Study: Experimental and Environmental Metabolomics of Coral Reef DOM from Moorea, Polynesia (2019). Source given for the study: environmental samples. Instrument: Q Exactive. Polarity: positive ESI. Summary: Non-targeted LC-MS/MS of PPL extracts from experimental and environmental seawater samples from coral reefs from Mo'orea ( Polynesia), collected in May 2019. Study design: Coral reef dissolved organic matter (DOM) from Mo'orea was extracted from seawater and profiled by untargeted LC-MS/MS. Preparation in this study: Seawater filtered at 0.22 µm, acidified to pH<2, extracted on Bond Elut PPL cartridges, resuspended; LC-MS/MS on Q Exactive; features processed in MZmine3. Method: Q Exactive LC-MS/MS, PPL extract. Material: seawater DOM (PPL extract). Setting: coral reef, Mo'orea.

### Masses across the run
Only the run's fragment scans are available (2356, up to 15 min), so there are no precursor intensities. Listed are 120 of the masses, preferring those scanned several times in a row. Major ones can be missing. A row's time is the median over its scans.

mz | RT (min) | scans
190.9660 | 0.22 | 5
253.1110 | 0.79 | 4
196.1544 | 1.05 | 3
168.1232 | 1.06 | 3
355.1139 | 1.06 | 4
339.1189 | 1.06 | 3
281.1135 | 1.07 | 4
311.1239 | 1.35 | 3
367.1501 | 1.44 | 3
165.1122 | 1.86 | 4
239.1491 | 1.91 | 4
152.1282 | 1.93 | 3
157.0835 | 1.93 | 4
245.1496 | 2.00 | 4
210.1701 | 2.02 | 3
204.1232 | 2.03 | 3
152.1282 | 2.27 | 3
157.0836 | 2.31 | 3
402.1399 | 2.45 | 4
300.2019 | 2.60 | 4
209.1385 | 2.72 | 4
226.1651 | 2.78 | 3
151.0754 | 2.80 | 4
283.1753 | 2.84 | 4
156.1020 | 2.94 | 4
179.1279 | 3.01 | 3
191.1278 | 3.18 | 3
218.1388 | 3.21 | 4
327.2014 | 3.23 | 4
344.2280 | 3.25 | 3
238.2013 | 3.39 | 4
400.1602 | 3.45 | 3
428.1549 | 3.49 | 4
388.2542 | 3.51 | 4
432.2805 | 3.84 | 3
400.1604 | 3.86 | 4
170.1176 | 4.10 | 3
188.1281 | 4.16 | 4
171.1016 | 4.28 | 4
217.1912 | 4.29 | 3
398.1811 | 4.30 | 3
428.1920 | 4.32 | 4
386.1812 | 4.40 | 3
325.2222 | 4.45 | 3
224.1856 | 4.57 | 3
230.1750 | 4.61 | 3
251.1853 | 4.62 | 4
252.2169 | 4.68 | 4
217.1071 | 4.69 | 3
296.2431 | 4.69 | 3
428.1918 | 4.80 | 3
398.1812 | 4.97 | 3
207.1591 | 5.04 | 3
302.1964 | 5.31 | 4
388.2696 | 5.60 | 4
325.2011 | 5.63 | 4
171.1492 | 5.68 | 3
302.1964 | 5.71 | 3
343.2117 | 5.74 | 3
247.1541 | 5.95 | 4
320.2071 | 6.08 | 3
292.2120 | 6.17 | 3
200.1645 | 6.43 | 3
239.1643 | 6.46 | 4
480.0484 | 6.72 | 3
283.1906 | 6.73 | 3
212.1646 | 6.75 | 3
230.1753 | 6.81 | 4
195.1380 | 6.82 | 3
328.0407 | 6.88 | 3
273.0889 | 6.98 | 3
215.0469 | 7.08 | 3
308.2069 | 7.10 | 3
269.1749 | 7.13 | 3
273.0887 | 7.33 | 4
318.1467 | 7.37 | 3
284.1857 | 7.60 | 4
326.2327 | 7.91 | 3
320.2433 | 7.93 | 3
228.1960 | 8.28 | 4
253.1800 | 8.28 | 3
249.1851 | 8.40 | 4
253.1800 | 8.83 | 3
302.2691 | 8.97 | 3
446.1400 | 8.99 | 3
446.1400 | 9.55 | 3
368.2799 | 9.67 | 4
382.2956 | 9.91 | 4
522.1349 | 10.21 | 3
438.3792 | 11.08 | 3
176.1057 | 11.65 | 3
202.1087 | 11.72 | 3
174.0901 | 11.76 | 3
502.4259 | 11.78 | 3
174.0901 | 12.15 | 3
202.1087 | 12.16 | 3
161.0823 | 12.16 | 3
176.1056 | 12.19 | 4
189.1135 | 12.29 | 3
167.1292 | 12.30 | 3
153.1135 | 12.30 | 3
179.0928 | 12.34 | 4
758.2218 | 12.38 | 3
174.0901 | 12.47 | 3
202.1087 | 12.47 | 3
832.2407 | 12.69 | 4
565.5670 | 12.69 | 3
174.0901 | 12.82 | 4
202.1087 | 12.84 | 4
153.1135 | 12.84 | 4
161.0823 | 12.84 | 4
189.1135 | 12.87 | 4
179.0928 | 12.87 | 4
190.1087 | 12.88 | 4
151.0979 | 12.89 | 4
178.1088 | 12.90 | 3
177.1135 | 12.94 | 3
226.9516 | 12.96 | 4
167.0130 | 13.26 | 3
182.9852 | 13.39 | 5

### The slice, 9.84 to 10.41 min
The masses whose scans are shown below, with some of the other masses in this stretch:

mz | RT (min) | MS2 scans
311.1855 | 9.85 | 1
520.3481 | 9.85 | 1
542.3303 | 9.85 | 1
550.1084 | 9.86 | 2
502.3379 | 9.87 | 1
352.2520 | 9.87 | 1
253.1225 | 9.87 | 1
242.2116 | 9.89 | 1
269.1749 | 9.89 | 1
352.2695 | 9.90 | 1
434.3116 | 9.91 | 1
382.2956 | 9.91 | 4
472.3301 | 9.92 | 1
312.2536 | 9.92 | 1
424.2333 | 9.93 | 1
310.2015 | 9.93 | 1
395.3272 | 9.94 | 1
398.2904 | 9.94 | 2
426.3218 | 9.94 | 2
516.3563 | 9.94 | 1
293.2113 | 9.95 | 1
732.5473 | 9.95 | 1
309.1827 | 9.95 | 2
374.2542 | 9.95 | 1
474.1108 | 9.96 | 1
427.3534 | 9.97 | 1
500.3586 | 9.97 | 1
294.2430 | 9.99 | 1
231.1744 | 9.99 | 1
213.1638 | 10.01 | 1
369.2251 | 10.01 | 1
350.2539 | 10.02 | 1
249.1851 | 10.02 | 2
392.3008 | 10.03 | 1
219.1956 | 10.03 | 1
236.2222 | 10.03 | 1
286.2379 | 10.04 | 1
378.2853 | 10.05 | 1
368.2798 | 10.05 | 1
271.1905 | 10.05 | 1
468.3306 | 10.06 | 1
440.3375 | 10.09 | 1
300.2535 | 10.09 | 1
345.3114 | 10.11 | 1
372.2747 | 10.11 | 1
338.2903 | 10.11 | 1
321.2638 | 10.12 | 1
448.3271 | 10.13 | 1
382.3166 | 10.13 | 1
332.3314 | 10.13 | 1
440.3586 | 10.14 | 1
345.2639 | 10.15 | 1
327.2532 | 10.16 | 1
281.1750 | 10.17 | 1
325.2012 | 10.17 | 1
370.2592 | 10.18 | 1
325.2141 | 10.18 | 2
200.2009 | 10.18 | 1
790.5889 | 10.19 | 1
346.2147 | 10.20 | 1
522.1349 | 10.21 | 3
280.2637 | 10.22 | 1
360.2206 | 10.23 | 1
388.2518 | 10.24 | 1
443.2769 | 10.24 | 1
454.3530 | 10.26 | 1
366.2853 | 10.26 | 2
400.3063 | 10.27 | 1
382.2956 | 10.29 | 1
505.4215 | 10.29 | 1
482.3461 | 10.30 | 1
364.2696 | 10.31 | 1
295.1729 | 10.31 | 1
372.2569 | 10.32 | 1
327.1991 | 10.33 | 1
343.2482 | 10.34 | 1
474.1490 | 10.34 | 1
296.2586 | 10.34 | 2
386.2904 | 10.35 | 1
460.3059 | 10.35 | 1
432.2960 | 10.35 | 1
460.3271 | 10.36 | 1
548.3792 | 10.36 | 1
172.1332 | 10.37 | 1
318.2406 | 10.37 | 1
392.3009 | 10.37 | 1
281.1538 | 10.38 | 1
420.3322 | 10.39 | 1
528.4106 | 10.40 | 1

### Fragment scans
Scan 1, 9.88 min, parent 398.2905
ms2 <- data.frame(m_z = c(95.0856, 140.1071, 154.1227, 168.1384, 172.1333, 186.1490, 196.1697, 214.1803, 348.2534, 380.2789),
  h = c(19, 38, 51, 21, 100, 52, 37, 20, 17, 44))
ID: C22H40NO5+; most likely C22H39NO5 as [M+H]+. No structure assigned.
Assigned peaks: 95.0856 C7H11+; 140.1071 C8H14NO+; 154.1227 C9H16NO+; 168.1384 C10H18NO+; 172.1333 C9H18NO2+; 186.1490 C10H20NO2+; 196.1697 C12H22NO+; 214.1803 C12H24NO2+; 348.2534 C21H34NO3+; 380.2789 C22H38NO4+

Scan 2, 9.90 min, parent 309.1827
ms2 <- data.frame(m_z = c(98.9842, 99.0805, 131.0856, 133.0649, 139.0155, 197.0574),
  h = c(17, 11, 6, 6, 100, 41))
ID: Ion formula probably C14H30O5P+.
Assigned peaks: 98.9842 H4O4P+; 99.0805 C6H11O+; 131.0856 C10H11+; 133.0649 C9H9O+; 139.0155 C3H8O4P+; 197.0574 C6H14O5P+

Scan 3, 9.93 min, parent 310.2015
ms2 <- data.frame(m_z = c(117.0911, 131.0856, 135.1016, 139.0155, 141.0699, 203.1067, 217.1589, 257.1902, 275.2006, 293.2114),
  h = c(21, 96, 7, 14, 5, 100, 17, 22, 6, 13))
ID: C17H28NO4+; most likely C17H24O4 as [M+NH4]+. No structure assigned. Much of the strong signal is not assigned to this ion.

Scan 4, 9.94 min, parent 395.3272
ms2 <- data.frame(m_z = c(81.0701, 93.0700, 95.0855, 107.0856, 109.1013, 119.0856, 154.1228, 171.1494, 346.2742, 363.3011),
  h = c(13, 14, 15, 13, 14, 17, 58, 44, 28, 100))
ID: C23H43N2O3+; most likely C23H42N2O3 as [M+H]+. No structure assigned.
Assigned peaks: 81.0701 C6H9+; 93.0700 C7H9+; 95.0855 C7H11+; 107.0856 C8H11+; 109.1013 C8H13+; 119.0856 C9H11+; 154.1228 C9H16NO+; 171.1494 C9H19N2O+; 346.2742 C22H36NO2+; 363.3011 C22H39N2O2+

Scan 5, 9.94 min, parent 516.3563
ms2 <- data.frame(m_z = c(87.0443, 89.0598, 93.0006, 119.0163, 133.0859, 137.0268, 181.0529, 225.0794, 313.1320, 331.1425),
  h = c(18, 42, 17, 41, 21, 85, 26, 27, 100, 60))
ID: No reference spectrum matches. No formula scored well. Low-mass fragments fit 133.0859 C6H13O3+, 89.0598 C4H9O2+, 87.0443 C4H7O2+.

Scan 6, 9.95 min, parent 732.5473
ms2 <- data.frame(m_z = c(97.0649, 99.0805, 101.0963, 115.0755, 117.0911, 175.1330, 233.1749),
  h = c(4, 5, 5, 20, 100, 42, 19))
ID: [M+NH4]+ of C36H74O13, probably PPG (12), CC(O)COC(C)COC(C)COC(C)COC(C)COC(C)COC(C)COC(C)COC(C)COC(C)COC(C)COC(C)CO. Likely class: Organooxygen compounds.
Assigned peaks: 97.0649 C6H9O+; 99.0805 C6H11O+; 101.0963 C6H13O+; 115.0755 C6H11O2+; 117.0911 C6H13O2+; 175.1330 C9H19O3+; 233.1749 C12H25O4+
Structure candidates for C36H74O13 [M+NH4]+, most likely first: PPG (12), CC(O)COC(C)COC(C)COC(C)COC(C)COC(C)COC(C)COC(C)COC(C)COC(C)COC(C)COC(C)CO: 0.89; something else: 0.11

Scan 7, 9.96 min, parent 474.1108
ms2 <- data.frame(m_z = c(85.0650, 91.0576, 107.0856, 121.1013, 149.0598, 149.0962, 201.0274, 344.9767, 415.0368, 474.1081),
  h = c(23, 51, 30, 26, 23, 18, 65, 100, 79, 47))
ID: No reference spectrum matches. No formula scored well. Precursor loses C3H9N to 415.0368. Low-mass fragments fit 149.0962 C10H13O+, 121.1013 C9H13+, 107.0856 C8H11+, 85.0650 C5H9O+.

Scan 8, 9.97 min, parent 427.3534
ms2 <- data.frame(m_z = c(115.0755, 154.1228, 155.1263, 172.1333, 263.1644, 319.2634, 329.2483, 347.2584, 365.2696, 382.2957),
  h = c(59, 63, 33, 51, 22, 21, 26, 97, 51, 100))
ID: Ion formula probably C24H47N2O4+. Another ion of the same compound would help confirm this.
Assigned peaks: 115.0755 C6H11O2+; 154.1228 C9H16NO+; 172.1333 C9H18NO2+; 319.2634 C21H35O2+; 382.2957 C22H40NO4+

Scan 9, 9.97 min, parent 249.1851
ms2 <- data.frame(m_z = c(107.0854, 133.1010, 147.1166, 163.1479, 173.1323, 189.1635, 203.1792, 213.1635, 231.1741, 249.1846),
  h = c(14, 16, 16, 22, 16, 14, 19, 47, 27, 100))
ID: The ion is C16H25O2+.
Assigned peaks: 107.0854 C8H11+; 133.1010 C10H13+; 147.1166 C11H15+; 163.1479 C12H19+; 173.1323 C13H17+; 189.1635 C14H21+; 203.1792 C15H23+; 213.1635 C16H21+; 231.1741 C16H23O+; 249.1846 C16H25O2+ precursor

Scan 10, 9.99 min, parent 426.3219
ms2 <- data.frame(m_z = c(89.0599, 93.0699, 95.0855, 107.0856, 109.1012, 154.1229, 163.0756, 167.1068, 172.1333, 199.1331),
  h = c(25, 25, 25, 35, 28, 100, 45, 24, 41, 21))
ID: Ion formula probably C24H44NO5+. A better scan would help confirm this.
Assigned peaks: 93.0699 C7H9+; 95.0855 C7H11+; 107.0856 C8H11+; 109.1012 C8H13+; 154.1229 C9H16NO+; 163.0756 C10H11O2+; 167.1068 C10H15O2+; 172.1333 C9H18NO2+; 199.1331 C11H19O3+

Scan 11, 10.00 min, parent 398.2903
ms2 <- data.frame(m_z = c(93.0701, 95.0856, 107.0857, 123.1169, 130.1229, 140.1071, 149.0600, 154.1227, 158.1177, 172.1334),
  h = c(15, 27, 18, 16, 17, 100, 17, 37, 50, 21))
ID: Ion formula probably C22H40NO5+.
Assigned peaks: 93.0701 C7H9+; 95.0856 C7H11+; 107.0857 C8H11+; 123.1169 C9H15+; 130.1229 C7H16NO+; 140.1071 C8H14NO+; 149.0600 C9H9O2+; 154.1227 C9H16NO+; 158.1177 C8H16NO2+; 172.1334 C9H18NO2+

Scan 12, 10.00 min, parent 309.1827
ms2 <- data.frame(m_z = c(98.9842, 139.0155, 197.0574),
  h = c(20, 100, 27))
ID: Ion formula probably C14H30O5P+.
Assigned peaks: 98.9842 H4O4P+; 139.0155 C3H8O4P+; 197.0574 C6H14O5P+

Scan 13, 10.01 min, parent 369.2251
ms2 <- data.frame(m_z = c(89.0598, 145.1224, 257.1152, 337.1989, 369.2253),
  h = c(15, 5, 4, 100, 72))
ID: C18H34NaO6+; most likely C18H34O6 as [M+Na]+. No structure assigned.
Assigned peaks: 89.0598 C4H9O2+; 145.1224 C8H17O2+; 337.1989 C17H30NaO5+; 369.2253 C18H34NaO6+ precursor

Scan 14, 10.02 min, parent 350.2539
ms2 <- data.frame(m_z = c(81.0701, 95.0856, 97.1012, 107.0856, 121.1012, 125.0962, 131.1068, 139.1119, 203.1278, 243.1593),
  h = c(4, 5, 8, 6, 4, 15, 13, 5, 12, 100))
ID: C17H36NO6+; most likely C17H32O6 as [M+NH4]+. No structure assigned. Much of the strong signal is not assigned to this ion.

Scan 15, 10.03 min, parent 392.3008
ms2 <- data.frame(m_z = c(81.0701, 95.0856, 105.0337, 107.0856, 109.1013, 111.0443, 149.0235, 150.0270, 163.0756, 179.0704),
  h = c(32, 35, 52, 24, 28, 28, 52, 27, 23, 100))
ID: Ion formula probably C20H42NO6+. A better scan would help confirm this.
Assigned peaks: 81.0701 C6H9+; 95.0856 C7H11+; 105.0337 C7H5O+; 107.0856 C8H11+; 109.1013 C8H13+; 111.0443 C6H7O2+; 163.0756 C10H11O2+; 179.0704 C10H11O3+

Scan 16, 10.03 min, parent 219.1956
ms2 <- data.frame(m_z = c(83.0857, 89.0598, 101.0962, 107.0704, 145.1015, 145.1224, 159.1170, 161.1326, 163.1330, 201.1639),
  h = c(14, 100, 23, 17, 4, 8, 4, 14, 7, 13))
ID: Tentatively 1-[2-(2-butoxyethoxy)ethoxy]butane, CCCCOCCOCCOCCCC or a related isomer (C12H26O3, [M+H]+). Likely class: Organooxygen compounds.
Assigned peaks: 83.0857 C6H11+; 101.0962 C6H13O+; 107.0704 C4H11O3+; 145.1224 C8H17O2+; 163.1330 C8H19O3+

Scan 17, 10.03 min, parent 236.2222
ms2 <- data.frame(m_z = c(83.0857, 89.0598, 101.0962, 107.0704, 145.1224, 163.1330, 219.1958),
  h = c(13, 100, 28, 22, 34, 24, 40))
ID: Comes out with scan 16, and the two masses fit one molecule, C12H26O3, as [M+H]+ there and [M+NH4]+ here. [M+NH4]+ of C12H26O3, probably 1-[2-(2-butoxyethoxy)ethoxy]butane, CCCCOCCOCCOCCCC. Likely class: Organooxygen compounds.
Assigned peaks: 83.0857 C6H11+; 101.0962 C6H13O+ (*CCOCCCC); 107.0704 C4H11O3+; 163.1330 C8H19O3+ (*OCCOCCOCCCC); 219.1958 C12H27O3+
Structure candidates for C12H26O3 [M+NH4]+, most likely first: 1-[2-(2-butoxyethoxy)ethoxy]butane, CCCCOCCOCCOCCCC: 0.80; something else: 0.20

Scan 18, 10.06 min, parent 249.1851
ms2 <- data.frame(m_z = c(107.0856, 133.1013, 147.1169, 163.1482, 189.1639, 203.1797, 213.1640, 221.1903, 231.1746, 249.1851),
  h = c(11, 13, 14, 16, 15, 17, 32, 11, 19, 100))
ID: The ion is C16H25O2+.
Assigned peaks: 107.0856 C8H11+; 133.1013 C10H13+; 147.1169 C11H15+; 163.1482 C12H19+; 189.1639 C14H21+; 203.1797 C15H23+; 213.1640 C16H21+; 221.1903 C15H25O+; 231.1746 C16H23O+; 249.1851 C16H25O2+ precursor

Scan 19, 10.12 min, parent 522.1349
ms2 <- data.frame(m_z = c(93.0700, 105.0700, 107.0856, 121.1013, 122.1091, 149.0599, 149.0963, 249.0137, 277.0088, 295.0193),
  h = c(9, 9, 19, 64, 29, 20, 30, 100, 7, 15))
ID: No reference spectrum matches. No formula scored well. Low-mass fragments fit 149.0963 C10H13O+, 121.1013 C9H13+, 107.0856 C8H11+, 105.0700 C8H9+, 93.0700 C7H9+.

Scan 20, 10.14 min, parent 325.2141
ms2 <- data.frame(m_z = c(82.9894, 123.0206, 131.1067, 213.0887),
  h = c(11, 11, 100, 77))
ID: Ion formula probably C15H34O5P+.
Assigned peaks: 82.9894 H4O3P+; 123.0206 C3H8O3P+; 131.1067 C7H15O2+; 213.0887 C7H18O5P+

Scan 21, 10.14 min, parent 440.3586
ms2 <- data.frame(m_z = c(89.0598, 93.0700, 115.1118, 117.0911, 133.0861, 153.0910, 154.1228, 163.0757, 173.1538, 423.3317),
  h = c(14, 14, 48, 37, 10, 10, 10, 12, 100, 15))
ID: C22H50NO7+; most likely C22H46O7 as [M+NH4]+. No structure assigned. Likely class: Organooxygen compounds.
Assigned peaks: 89.0598 C4H9O2+; 93.0700 C7H9+; 115.1118 C7H15O+; 117.0911 C6H13O2+; 133.0861 C6H13O3+; 153.0910 C9H13O2+; 154.1228 C9H16NO+; 163.0757 C10H11O2+; 173.1538 C10H21O2+; 423.3317 C22H47O7+
Structure candidates for C22H46O7 [M+NH4]+, most likely first: CCCCOCC(C)OCC(C)OCC(C)OCC(C)OCC(C)OCC(C)O: 0.24; CCCCOC(C)COC(C)COC(C)COC(C)COC(C)COC(C)CO: 0.07; something else: 0.69

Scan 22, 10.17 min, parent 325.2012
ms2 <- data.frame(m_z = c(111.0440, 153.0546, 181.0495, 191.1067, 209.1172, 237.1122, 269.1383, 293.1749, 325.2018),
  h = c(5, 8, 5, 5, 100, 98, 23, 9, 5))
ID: Ion formula probably C18H29O5+.
Assigned peaks: 111.0440 C6H7O2+; 153.0546 C8H9O3+; 181.0495 C9H9O4+; 191.1067 C12H15O2+; 209.1172 C12H17O3+; 237.1122 C13H17O4+; 269.1383 C14H21O5+; 293.1749 C17H25O4+; 325.2018 C18H29O5+ precursor

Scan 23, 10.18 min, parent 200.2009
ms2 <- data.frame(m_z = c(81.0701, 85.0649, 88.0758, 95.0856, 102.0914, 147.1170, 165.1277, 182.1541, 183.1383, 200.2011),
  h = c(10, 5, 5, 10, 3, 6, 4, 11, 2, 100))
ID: C12H26NO+; most likely C12H25NO as [M+H]+. No structure assigned.
Assigned peaks: 81.0701 C6H9+; 85.0649 C5H9O+; 88.0758 C4H10NO+; 95.0856 C7H11+; 102.0914 C5H12NO+; 200.2011 C12H26NO+ precursor

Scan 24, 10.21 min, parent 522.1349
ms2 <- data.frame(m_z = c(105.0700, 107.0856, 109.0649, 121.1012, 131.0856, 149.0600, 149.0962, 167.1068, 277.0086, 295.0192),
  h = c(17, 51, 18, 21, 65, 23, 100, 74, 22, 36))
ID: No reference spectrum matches. Candidate ion formulas, none certain: C18H30NNaO13P+, score 0.20. Low-mass fragments fit 167.1068 C10H15O2+, 149.0962 C10H13O+, 131.0856 C10H11+, 121.1012 C9H13+, 109.0649 C7H9O+, 107.0856 C8H11+, 105.0700 C8H9+.

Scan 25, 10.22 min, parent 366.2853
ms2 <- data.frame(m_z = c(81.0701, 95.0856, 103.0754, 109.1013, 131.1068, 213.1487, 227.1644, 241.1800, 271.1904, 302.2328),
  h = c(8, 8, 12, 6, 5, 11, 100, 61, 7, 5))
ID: Ion formula probably C18H40NO6+. A better scan would help confirm this. Much of the strong signal is not assigned to this ion.

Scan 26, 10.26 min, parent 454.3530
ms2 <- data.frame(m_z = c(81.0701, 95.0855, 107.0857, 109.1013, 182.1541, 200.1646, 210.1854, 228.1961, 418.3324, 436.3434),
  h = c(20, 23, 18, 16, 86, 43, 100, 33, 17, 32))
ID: C26H48NO5+; most likely C26H47NO5 as [M+H]+. No structure assigned.
Assigned peaks: 81.0701 C6H9+; 95.0855 C7H11+; 107.0857 C8H11+; 109.1013 C8H13+; 182.1541 C11H20NO+; 200.1646 C11H22NO2+; 210.1854 C13H24NO+; 228.1961 C13H26NO2+; 418.3324 C26H44NO3+; 436.3434 C26H46NO4+

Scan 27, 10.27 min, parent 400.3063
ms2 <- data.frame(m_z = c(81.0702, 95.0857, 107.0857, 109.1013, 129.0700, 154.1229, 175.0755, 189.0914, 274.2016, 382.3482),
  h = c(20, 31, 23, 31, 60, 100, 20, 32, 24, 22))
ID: Ion formula probably C22H42NO5+.
Assigned peaks: 81.0702 C6H9+; 95.0857 C7H11+; 107.0857 C8H11+; 109.1013 C8H13+; 129.0700 C10H9+; 154.1229 C9H16NO+; 175.0755 C11H11O2+; 189.0914 C12H13O2+; 274.2016 C14H28NO4+

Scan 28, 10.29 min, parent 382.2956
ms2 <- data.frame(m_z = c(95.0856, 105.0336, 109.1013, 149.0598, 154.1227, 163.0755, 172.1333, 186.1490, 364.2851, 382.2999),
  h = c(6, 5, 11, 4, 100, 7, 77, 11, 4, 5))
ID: The ion is C22H40NO4+.
Assigned peaks: 95.0856 C7H11+; 105.0336 C7H5O+; 109.1013 C8H13+; 149.0598 C9H9O2+; 154.1227 C9H16NO+; 163.0755 C10H11O2+; 172.1333 C9H18NO2+; 186.1490 C10H20NO2+; 364.2851 C22H38NO3+; 382.2999 C22H40NO4+ precursor

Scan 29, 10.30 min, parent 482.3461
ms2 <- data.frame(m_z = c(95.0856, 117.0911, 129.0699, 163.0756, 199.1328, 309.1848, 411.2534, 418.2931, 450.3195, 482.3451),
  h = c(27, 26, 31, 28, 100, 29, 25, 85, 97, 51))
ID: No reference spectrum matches. No formula scored well. Precursor loses CH4O to 450.3195. Low-mass fragments fit 129.0699 C10H9+, 117.0911 C6H13O2+, 95.0856 C7H11+.

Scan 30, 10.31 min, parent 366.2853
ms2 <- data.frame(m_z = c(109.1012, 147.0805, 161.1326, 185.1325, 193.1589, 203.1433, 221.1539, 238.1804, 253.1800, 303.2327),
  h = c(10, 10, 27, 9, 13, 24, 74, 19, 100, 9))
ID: Ion formula probably C18H40NO6+. A better scan would help confirm this.
Assigned peaks: 109.1012 C8H13+; 147.0805 C10H11O+; 161.1326 C12H17+; 185.1325 C14H17+; 193.1589 C13H21O+; 253.1800 C15H25O3+

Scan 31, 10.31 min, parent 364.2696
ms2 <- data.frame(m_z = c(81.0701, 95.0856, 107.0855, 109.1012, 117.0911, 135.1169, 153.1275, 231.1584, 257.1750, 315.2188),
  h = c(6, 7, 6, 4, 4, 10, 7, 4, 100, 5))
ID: C18H38NO6+; most likely C18H34O6 as [M+NH4]+. No structure assigned. Much of the strong signal is not assigned to this ion.

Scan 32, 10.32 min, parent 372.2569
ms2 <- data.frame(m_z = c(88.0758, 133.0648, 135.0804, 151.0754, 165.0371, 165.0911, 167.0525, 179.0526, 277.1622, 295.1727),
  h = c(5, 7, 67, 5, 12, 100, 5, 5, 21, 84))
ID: Ion formula probably C20H38NO3S+.
Assigned peaks: 133.0648 C9H9O+; 135.0804 C9H11O+; 151.0754 C9H11O2+; 165.0371 C9H9OS+; 165.0911 C10H13O2+; 167.0525 C9H11OS+; 179.0526 C10H11OS+; 277.1622 C17H25OS+; 295.1727 C17H27O2S+

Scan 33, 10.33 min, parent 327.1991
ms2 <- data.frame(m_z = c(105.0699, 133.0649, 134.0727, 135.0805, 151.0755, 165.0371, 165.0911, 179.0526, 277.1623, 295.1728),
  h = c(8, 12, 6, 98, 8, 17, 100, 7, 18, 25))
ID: C18H31O3S+; most likely C18H30O3S as [M+H]+. No structure assigned.
Assigned peaks: 105.0699 C8H9+; 133.0649 C9H9O+; 135.0805 C9H11O+; 151.0755 C9H11O2+; 165.0371 C9H9OS+; 165.0911 C10H13O2+; 179.0526 C10H11OS+; 277.1623 C17H25OS+; 295.1728 C17H27O2S+

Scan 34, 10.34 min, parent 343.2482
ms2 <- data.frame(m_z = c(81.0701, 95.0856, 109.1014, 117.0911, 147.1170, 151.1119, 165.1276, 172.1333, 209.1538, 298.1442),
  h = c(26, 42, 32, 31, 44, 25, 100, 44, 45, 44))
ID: Ion formula probably C19H35O5+. A better scan would help confirm this.
Assigned peaks: 81.0701 C6H9+; 95.0856 C7H11+; 109.1014 C8H13+; 117.0911 C6H13O2+; 147.1170 C11H15+; 151.1119 C10H15O+; 165.1276 C11H17O+; 209.1538 C13H21O2+

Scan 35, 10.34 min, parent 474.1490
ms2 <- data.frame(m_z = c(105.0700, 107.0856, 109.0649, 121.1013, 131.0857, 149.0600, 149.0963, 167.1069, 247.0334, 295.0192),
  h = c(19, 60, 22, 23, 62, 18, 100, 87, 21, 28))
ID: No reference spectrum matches. No formula scored well. Low-mass fragments fit 167.1069 C10H15O2+, 149.0963 C10H13O+, 131.0857 C10H11+, 121.1013 C9H13+, 109.0649 C7H9O+, 107.0856 C8H11+, 105.0700 C8H9+.

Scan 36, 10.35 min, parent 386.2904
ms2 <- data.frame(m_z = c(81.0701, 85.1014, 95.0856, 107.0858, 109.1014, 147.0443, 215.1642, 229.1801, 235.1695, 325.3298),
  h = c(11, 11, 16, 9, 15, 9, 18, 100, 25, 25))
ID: Ion formula probably C21H40NO5+.
Assigned peaks: 81.0701 C6H9+; 85.1014 C6H13+; 95.0856 C7H11+; 107.0858 C8H11+; 109.1014 C8H13+; 147.0443 C9H7O2+; 215.1642 C12H23O3+; 229.1801 C13H25O3+

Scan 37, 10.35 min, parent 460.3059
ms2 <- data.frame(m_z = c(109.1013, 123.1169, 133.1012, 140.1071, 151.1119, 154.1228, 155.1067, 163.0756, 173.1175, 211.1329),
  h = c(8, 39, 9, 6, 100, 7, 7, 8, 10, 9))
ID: The ion is C27H42NO5+.
Assigned peaks: 109.1013 C8H13+; 123.1169 C9H15+; 133.1012 C10H13+; 140.1071 C8H14NO+; 151.1119 C10H15O+; 154.1228 C9H16NO+; 155.1067 C9H15O2+; 163.0756 C10H11O2+; 173.1175 C9H17O3+; 211.1329 C12H19O3+

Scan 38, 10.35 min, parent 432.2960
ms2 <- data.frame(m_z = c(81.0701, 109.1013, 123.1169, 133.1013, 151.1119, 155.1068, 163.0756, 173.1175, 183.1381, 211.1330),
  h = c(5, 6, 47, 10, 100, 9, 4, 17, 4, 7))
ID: C22H42NO7+; most likely C22H38O7 as [M+NH4]+. No structure assigned.
Assigned peaks: 81.0701 C6H9+; 109.1013 C8H13+; 123.1169 C9H15+; 133.1013 C10H13+; 151.1119 C10H15O+; 155.1068 C9H15O2+; 163.0756 C10H11O2+; 173.1175 C9H17O3+; 183.1381 C11H19O2+; 211.1330 C12H19O3+

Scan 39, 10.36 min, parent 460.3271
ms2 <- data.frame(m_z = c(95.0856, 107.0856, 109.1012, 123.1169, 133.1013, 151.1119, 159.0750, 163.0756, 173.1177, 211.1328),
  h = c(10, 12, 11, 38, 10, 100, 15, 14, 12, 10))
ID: C24H46NO7+; most likely C24H42O7 as [M+NH4]+. No structure assigned.
Assigned peaks: 95.0856 C7H11+; 107.0856 C8H11+; 109.1012 C8H13+; 123.1169 C9H15+; 133.1013 C10H13+; 151.1119 C10H15O+; 163.0756 C10H11O2+; 173.1177 C9H17O3+; 211.1328 C12H19O3+

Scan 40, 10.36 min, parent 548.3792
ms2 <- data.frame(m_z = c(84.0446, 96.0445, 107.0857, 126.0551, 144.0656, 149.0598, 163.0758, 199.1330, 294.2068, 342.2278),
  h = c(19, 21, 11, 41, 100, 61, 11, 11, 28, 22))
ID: The ion is C28H54NO9+. A better scan would help confirm this.
Assigned peaks: 107.0857 C8H11+; 149.0598 C9H9O2+; 163.0758 C10H11O2+; 199.1330 C11H19O3+; 294.2068 C17H28NO3+; 342.2278 C18H32NO5+

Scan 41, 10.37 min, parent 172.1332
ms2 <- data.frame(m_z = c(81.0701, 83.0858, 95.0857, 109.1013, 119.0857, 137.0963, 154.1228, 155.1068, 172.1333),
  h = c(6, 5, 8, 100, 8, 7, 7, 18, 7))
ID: The ion is C9H18NO2+.
Assigned peaks: 81.0701 C6H9+; 83.0858 C6H11+; 95.0857 C7H11+; 109.1013 C8H13+; 119.0857 C9H11+; 137.0963 C9H13O+; 154.1228 C9H16NO+; 155.1068 C9H15O2+; 172.1333 C9H18NO2+ precursor

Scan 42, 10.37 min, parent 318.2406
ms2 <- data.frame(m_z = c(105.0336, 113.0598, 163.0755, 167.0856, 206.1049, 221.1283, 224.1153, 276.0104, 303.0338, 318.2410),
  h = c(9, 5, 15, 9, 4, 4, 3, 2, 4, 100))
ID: The ion is C18H33NNaO2+. Another ion of the same compound would help confirm this.

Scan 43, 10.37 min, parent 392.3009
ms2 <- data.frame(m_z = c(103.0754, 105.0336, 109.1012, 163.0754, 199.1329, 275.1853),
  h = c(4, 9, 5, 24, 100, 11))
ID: Ion formula probably C20H42NO6+.
Assigned peaks: 103.0754 C5H11O2+; 105.0336 C7H5O+; 109.1012 C8H13+; 163.0754 C10H11O2+; 199.1329 C11H19O3+; 275.1853 C14H27O5+

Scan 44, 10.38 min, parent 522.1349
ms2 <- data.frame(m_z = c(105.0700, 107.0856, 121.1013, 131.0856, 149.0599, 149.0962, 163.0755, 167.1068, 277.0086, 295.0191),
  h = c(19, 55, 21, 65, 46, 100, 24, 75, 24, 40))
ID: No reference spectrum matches. No formula scored well. Low-mass fragments fit 167.1068 C10H15O2+, 149.0962 C10H13O+, 131.0856 C10H11+, 121.1013 C9H13+, 107.0856 C8H11+, 105.0700 C8H9+.

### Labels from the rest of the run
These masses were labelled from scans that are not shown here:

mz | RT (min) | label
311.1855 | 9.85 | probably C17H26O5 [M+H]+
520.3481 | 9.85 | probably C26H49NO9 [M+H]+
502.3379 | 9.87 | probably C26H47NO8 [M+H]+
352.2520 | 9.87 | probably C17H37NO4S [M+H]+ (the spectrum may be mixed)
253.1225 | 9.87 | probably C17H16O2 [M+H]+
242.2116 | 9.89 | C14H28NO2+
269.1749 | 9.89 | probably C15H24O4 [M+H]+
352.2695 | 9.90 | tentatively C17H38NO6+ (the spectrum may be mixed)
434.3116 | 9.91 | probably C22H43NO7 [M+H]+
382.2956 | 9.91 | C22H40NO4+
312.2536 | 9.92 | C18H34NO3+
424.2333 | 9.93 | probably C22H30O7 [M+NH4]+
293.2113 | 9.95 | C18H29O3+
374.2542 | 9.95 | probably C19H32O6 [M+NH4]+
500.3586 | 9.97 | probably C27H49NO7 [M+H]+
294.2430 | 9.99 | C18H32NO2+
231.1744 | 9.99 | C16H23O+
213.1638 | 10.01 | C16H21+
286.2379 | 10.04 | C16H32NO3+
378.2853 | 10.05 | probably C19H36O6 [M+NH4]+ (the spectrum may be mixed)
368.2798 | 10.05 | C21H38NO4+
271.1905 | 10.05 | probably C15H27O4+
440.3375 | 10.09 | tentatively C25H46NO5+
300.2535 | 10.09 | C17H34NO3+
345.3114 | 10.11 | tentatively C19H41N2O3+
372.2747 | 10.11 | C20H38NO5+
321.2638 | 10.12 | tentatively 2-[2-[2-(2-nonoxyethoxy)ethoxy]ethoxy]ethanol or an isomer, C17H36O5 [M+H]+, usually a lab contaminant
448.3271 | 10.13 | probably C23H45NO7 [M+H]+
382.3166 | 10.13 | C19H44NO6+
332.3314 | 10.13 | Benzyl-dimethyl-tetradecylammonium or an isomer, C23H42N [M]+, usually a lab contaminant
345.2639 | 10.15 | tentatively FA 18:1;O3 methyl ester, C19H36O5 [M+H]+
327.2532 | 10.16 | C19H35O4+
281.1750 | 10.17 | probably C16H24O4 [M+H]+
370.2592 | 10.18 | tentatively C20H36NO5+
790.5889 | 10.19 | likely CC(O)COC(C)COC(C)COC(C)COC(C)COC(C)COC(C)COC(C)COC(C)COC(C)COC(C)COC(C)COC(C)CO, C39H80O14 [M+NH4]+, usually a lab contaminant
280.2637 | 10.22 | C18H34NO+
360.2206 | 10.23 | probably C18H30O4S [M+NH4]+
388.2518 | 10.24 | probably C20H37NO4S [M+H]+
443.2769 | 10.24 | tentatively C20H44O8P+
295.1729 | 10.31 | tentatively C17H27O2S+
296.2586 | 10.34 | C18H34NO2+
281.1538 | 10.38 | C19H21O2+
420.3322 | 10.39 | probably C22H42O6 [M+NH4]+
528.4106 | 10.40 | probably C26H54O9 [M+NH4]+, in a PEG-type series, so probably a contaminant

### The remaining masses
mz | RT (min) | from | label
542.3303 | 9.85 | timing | probably [M+Na]+ of the molecule that gives 520.3481 (C26H49NO9)
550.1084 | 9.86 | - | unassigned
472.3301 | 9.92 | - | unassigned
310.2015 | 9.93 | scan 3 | probably C17H24O4 [M+NH4]+ (the spectrum may be mixed)
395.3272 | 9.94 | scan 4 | probably C23H42N2O3 [M+H]+
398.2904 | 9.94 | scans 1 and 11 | probably C22H39NO5 [M+H]+
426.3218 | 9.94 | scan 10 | tentatively C24H44NO5+
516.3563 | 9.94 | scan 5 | unassigned
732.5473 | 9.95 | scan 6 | likely PPG (12), C36H74O13 [M+NH4]+, usually a lab contaminant
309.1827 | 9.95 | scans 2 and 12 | tentatively C14H30O5P+
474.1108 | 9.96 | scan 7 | unassigned
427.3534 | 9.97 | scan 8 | tentatively C24H47N2O4+
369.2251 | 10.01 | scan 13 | probably C18H34O6 [M+Na]+
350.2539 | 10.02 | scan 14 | probably C17H32O6 [M+NH4]+ (the spectrum may be mixed)
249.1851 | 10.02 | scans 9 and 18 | C16H25O2+
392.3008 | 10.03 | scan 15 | tentatively C20H42NO6+
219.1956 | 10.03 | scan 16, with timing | probably [M+H]+ of the molecule that gives 236.2222 (likely 1-[2-(2-butoxyethoxy)ethoxy]butane), usually a lab contaminant
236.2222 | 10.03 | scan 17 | likely 1-[2-(2-butoxyethoxy)ethoxy]butane, C12H26O3 [M+NH4]+, usually a lab contaminant
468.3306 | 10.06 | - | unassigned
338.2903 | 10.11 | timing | probably [M+NH4]+ of the molecule that gives 321.2638 (C17H36O5), usually a lab contaminant
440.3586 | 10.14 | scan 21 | probably C22H46O7 [M+NH4]+, in a PEG-type series, so probably a contaminant
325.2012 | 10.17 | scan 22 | tentatively C18H29O5+
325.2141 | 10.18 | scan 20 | tentatively C15H34O5P+
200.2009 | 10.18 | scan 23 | probably C12H25NO [M+H]+
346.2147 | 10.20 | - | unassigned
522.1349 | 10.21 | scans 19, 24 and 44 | unassigned
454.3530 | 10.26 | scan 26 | probably C26H47NO5 [M+H]+
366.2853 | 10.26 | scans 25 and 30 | tentatively C18H40NO6+ (the spectrum may be mixed)
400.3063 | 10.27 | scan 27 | tentatively C22H42NO5+, in a PEG-type series, so probably a contaminant
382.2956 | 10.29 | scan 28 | C22H40NO4+
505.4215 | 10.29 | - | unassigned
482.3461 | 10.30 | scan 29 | unassigned
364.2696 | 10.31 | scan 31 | probably C18H34O6 [M+NH4]+ (the spectrum may be mixed)
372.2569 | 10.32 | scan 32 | tentatively C20H38NO3S+
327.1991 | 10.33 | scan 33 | probably C18H30O3S [M+H]+
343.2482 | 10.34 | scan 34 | tentatively C19H35O5+
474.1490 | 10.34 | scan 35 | unassigned
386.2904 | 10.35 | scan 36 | tentatively C21H40NO5+
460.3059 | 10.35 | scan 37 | C27H42NO5+
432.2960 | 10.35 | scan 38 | probably C22H38O7 [M+NH4]+
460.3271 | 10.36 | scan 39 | probably C24H42O7 [M+NH4]+
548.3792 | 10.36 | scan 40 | probably C28H54NO9+
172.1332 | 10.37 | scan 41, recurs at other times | C9H18NO2+ (perhaps background, or a peak's tail)
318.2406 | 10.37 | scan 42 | probably C18H33NNaO2+
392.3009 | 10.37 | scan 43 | tentatively C20H42NO6+

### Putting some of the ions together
- At 9.85 min, 2 masses probably come from one molecule, C26H49NO9: 520.3481 [M+H]+ and 542.3303 [M+Na]+.
- At 10.03 min, 2 masses probably come from one molecule, likely 1-[2-(2-butoxyethoxy)ethoxy]butane (C12H26O3), usually a lab contaminant: 236.2222 [M+NH4]+ and 219.1956 [M+H]+.
- At 10.12 min, 2 masses probably come from one molecule, tentatively 2-[2-[2-(2-nonoxyethoxy)ethoxy]ethoxy]ethanol or an isomer (C17H36O5), usually a lab contaminant: 321.2638 [M+H]+ and 338.2903 [M+NH4]+.